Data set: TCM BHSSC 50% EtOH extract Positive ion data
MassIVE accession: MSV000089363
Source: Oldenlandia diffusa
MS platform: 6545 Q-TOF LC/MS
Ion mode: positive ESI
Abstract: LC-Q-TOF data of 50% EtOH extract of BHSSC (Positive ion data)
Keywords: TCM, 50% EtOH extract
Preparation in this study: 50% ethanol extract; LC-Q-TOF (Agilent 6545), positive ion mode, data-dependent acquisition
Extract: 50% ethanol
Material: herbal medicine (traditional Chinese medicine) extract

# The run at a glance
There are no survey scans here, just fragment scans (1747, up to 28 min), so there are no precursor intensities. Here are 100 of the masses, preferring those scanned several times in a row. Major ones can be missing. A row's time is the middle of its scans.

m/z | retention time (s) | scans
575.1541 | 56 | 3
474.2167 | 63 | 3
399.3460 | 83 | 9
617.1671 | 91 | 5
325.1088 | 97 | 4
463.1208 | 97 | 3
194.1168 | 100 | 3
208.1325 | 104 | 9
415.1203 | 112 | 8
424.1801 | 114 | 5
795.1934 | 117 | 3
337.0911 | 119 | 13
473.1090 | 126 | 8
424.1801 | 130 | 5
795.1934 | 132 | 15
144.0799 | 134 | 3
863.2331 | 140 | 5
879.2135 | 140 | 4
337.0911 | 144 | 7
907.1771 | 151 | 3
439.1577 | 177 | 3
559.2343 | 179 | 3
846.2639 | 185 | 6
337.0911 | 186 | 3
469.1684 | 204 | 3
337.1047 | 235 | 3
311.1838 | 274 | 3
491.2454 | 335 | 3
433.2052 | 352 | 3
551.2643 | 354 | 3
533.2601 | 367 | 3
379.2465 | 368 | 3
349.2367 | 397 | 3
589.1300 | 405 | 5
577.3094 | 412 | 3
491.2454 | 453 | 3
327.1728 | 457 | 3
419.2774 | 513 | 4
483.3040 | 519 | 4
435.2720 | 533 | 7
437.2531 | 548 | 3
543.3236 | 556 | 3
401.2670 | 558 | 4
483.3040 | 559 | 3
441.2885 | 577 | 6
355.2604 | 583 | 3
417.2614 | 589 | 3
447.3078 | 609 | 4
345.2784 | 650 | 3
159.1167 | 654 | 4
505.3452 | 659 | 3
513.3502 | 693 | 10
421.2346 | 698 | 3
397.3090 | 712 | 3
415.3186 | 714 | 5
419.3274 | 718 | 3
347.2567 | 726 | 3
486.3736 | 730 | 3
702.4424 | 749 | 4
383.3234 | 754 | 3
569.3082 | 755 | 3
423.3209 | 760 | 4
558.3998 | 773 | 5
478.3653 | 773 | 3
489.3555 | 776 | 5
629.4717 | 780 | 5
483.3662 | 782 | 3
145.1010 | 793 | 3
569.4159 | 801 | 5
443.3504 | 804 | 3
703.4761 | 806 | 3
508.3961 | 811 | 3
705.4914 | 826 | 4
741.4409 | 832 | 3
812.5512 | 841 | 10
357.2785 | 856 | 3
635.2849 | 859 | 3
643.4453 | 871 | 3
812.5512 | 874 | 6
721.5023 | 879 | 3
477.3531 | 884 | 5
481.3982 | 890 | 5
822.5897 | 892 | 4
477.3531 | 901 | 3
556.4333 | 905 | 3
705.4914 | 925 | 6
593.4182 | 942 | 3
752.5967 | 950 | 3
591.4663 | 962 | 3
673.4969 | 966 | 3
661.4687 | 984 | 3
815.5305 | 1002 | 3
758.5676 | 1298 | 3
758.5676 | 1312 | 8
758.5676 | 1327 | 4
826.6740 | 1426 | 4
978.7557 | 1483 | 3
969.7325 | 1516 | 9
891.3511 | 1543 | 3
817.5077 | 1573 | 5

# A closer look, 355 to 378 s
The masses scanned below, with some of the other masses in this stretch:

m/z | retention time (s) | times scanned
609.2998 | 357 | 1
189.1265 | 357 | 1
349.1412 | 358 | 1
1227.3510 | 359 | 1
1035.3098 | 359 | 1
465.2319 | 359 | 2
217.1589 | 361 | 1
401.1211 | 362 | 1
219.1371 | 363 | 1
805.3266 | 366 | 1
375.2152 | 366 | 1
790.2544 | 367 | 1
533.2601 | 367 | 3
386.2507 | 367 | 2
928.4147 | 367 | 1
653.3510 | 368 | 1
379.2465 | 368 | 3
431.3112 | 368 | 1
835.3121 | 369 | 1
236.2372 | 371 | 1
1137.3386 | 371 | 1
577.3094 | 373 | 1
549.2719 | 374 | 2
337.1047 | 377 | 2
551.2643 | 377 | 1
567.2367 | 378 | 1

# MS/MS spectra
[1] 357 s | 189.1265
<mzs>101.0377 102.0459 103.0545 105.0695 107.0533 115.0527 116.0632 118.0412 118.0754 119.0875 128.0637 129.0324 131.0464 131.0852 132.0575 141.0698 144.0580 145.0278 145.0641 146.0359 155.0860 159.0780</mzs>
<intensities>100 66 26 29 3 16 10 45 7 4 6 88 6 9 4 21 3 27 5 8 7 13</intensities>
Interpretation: Fragments with one fitting formula: 131.0852 C10H11+, 105.0695 C8H9+, 103.0545 C8H7+.

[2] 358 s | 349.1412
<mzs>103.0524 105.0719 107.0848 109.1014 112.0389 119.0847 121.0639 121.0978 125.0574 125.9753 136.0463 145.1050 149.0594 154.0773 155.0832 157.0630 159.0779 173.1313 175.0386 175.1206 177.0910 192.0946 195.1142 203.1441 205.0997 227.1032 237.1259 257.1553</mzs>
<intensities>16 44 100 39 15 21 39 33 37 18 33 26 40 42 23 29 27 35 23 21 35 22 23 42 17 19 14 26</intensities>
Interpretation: Fragments with one fitting formula: 112.0389 C5H6NO2+, 109.1014 C8H13+.

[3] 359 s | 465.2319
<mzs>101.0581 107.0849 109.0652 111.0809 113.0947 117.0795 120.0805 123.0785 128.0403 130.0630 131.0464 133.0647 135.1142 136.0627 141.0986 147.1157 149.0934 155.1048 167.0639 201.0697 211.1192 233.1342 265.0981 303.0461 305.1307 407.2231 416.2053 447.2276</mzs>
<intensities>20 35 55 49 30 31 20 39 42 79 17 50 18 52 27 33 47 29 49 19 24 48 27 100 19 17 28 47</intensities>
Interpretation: Fragments with one fitting formula: 120.0805 C8H10N+, 111.0809 C7H11O+, 107.0849 C8H11+.

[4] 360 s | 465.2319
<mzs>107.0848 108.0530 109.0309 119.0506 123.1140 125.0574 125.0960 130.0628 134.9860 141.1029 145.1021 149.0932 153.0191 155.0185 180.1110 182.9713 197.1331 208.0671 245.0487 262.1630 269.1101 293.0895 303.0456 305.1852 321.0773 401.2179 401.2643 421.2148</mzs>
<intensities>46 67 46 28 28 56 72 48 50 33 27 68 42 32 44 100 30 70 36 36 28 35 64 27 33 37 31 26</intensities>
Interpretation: Fragments with one fitting formula: 141.1029 C7H13N2O+.

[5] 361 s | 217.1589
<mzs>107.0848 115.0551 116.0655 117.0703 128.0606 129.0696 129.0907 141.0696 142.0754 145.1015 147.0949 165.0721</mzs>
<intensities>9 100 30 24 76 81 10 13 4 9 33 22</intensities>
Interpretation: The ion is C15H21O+.
Peak formulas, by exact mass:
145.1015 C11H13+ (C4H8O lost)
129.0696 C10H9+ (C5H12O lost)
117.0703 C9H9+
115.0551 C9H7+
107.0848 C8H11+

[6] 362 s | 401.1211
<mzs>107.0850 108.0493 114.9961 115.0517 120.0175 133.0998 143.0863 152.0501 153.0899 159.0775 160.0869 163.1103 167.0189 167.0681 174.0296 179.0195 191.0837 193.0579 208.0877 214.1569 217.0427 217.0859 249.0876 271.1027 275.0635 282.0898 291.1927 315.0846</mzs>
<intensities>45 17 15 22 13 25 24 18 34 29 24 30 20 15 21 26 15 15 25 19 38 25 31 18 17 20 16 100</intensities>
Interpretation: Fragments with one fitting formula: 107.0850 C8H11+.

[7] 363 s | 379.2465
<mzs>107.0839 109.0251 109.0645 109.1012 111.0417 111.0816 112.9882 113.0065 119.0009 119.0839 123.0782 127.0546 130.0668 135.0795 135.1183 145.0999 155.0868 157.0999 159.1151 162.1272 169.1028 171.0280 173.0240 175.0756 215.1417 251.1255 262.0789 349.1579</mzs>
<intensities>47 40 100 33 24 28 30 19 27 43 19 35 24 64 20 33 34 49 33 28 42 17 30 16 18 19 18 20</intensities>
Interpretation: Likely formula C22H34O5 ([M+H]+, ion C22H35O5+).
Peak formulas, by exact mass:
251.1255 C14H19O4+
215.1417 C15H19O+
175.0756 C11H11O2+
171.0280 C7H7O5+
159.1151 C12H15+
157.0999 C12H13+
145.0999 C11H13+
135.0795 C9H11O+
127.0546 C10H7+
119.0839 C9H11+
109.1012 C8H13+
109.0645 C7H9O+
107.0839 C8H11+

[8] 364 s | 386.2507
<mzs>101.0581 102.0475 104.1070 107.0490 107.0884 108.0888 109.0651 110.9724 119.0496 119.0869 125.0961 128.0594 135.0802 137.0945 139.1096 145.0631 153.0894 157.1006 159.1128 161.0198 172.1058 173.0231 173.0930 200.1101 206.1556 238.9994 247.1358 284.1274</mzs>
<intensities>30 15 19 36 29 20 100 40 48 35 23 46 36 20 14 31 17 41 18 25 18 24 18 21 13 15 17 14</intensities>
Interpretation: Fragments with one fitting formula: 157.1006 C12H13+, 104.1070 C5H14NO+.

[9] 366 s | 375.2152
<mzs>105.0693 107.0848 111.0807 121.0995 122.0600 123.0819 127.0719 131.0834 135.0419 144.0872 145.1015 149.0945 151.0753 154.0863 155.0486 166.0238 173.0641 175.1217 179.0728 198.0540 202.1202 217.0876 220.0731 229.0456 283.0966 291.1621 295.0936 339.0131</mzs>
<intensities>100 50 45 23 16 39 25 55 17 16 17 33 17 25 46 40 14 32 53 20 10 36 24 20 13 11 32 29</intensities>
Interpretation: Best ion formula, uncertain: C22H31O5+.

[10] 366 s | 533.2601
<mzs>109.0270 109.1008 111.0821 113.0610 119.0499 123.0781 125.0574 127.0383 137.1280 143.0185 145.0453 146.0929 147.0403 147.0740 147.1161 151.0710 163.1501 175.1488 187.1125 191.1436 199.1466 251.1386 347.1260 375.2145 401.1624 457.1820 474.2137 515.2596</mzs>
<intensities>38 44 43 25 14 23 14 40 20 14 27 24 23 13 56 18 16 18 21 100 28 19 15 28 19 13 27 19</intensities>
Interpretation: Best ion formula, uncertain: C25H41O12+.
Peak formulas, by exact mass:
401.1624 C15H29O12+
375.2145 C22H31O5+
199.1466 C15H19+
191.1436 C13H19O+
187.1125 C13H15O+
175.1488 C13H19+
147.1161 C11H15+
127.0383 C6H7O3+
119.0499 C8H7O+
109.1008 C8H13+
109.0270 C6H5O2+

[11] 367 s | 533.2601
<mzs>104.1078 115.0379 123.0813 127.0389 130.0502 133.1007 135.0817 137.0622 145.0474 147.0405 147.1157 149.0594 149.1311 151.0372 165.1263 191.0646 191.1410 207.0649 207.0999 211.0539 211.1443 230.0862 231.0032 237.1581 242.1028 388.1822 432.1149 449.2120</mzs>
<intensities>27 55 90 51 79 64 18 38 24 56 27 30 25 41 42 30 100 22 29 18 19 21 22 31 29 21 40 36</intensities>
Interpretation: Fragments with one fitting formula: 123.0813 C8H11O+, 104.1078 C5H14NO+.

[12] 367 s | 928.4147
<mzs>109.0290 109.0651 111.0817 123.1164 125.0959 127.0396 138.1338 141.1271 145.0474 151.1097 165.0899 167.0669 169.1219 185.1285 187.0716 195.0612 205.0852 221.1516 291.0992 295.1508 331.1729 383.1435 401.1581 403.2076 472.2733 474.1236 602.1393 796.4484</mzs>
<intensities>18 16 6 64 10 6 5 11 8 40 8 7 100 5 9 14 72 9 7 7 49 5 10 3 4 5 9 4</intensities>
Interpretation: Fragments with one fitting formula: 123.1164 C9H15+, 109.0290 C6H5O2+.

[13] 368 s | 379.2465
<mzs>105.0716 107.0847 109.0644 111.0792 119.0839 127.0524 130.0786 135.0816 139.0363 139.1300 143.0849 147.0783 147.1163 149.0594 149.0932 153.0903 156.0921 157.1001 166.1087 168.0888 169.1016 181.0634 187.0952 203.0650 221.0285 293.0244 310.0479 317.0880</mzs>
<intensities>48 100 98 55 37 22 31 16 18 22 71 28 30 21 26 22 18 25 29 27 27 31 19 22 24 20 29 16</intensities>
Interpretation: Best ion formula, uncertain: C22H35O5+.
Peak formulas, by exact mass:
187.0952 C9H15O4+
181.0634 C13H9O+
169.1016 C13H13+
157.1001 C12H13+
153.0903 C9H13O2+
149.0594 C9H9O2+
147.1163 C11H15+
143.0849 C11H11+
127.0524 C10H7+
119.0839 C9H11+
111.0792 C7H11O+
109.0644 C7H9O+
107.0847 C8H11+

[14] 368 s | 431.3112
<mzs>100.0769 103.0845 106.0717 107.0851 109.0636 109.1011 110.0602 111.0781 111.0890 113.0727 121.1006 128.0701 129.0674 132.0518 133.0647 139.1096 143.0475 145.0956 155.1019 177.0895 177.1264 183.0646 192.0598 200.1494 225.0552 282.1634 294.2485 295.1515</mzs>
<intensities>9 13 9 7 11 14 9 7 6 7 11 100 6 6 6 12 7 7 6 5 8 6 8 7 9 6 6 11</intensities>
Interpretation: Fragments with one fitting formula: 145.0956 C6H13N2O2+, 109.1011 C8H13+, 107.0851 C8H11+.

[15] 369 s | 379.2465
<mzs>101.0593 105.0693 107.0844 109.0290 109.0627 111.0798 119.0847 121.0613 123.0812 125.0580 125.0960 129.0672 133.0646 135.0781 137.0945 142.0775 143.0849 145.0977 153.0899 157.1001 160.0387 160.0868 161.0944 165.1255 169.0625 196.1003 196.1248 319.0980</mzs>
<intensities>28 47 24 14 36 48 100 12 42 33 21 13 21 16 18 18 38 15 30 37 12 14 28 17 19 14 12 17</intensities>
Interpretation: Best ion formula, uncertain: C22H35O5+.
Peak formulas, by exact mass:
165.1255 C11H17O+
161.0944 C11H13O+
157.1001 C12H13+
153.0899 C9H13O2+
143.0849 C11H11+
137.0945 C9H13O+
133.0646 C9H9O+
125.0960 C8H13O+
125.0580 C7H9O2+
123.0812 C8H11O+
119.0847 C9H11+
111.0798 C7H11O+
109.0290 C6H5O2+
107.0844 C8H11+
105.0693 C8H9+
101.0593 C5H9O2+

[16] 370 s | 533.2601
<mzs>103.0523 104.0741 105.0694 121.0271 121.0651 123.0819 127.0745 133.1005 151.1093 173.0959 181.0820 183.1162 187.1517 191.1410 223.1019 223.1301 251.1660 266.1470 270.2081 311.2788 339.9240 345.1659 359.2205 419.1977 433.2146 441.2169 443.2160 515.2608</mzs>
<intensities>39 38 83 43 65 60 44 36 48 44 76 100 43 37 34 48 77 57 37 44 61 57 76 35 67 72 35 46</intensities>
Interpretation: Fragments with one fitting formula: 105.0694 C8H9+.

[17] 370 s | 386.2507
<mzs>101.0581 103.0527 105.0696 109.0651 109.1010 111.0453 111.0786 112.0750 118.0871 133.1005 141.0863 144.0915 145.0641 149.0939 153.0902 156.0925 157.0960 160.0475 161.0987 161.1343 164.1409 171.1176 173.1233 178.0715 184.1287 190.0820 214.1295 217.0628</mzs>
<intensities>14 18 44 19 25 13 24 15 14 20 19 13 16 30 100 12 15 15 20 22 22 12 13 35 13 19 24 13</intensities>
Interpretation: Fragments with one fitting formula: 118.0871 C5H12NO2+, 109.1010 C8H13+, 105.0696 C8H9+.

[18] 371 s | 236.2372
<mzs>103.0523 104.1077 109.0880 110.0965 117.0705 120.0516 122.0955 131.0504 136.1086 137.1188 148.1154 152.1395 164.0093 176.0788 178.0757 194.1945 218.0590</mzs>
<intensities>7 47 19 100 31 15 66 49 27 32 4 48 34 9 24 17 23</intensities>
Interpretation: Best ion formula, uncertain: C16H30N+. Much of the strong signal is not assigned to this ion.

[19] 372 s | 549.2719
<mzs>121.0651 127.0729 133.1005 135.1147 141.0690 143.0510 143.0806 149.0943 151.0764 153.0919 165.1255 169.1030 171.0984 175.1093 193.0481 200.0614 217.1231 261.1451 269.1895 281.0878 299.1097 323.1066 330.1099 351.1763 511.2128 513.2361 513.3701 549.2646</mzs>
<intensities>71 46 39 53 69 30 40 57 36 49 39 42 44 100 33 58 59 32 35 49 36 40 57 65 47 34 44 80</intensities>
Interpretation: Fragments with one fitting formula: 153.0919 C9H13O2+. Ranked ion formulas (unconfirmed): C33H38N2NaO4+ 0.37.

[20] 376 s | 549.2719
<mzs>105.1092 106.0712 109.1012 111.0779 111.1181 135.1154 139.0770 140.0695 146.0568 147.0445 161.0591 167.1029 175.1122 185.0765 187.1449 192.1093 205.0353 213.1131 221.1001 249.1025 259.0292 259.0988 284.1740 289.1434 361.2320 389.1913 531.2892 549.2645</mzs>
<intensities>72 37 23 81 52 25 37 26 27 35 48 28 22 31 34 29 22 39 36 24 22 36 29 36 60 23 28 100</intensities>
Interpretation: Fragments with one fitting formula: 109.1012 C8H13+.

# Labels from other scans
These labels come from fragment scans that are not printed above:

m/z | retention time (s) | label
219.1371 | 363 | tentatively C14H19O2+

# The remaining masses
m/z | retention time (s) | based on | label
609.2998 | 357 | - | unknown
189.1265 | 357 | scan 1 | unknown
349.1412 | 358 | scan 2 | unknown
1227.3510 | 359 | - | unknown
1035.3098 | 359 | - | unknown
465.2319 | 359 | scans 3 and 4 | unknown
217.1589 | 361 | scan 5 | C15H21O+
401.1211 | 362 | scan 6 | unknown
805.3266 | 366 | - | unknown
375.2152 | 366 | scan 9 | tentatively C22H31O5+
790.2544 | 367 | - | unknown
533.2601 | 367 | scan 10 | tentatively C25H41O12+
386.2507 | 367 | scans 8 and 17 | unknown
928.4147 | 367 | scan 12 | unknown
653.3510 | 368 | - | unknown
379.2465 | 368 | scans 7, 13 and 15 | probably C22H34O5 [M+H]+
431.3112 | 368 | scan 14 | unknown
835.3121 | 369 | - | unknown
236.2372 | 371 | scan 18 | tentatively C16H30N+ (the spectrum may be mixed)
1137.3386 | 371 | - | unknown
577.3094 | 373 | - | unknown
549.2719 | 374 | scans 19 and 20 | unknown
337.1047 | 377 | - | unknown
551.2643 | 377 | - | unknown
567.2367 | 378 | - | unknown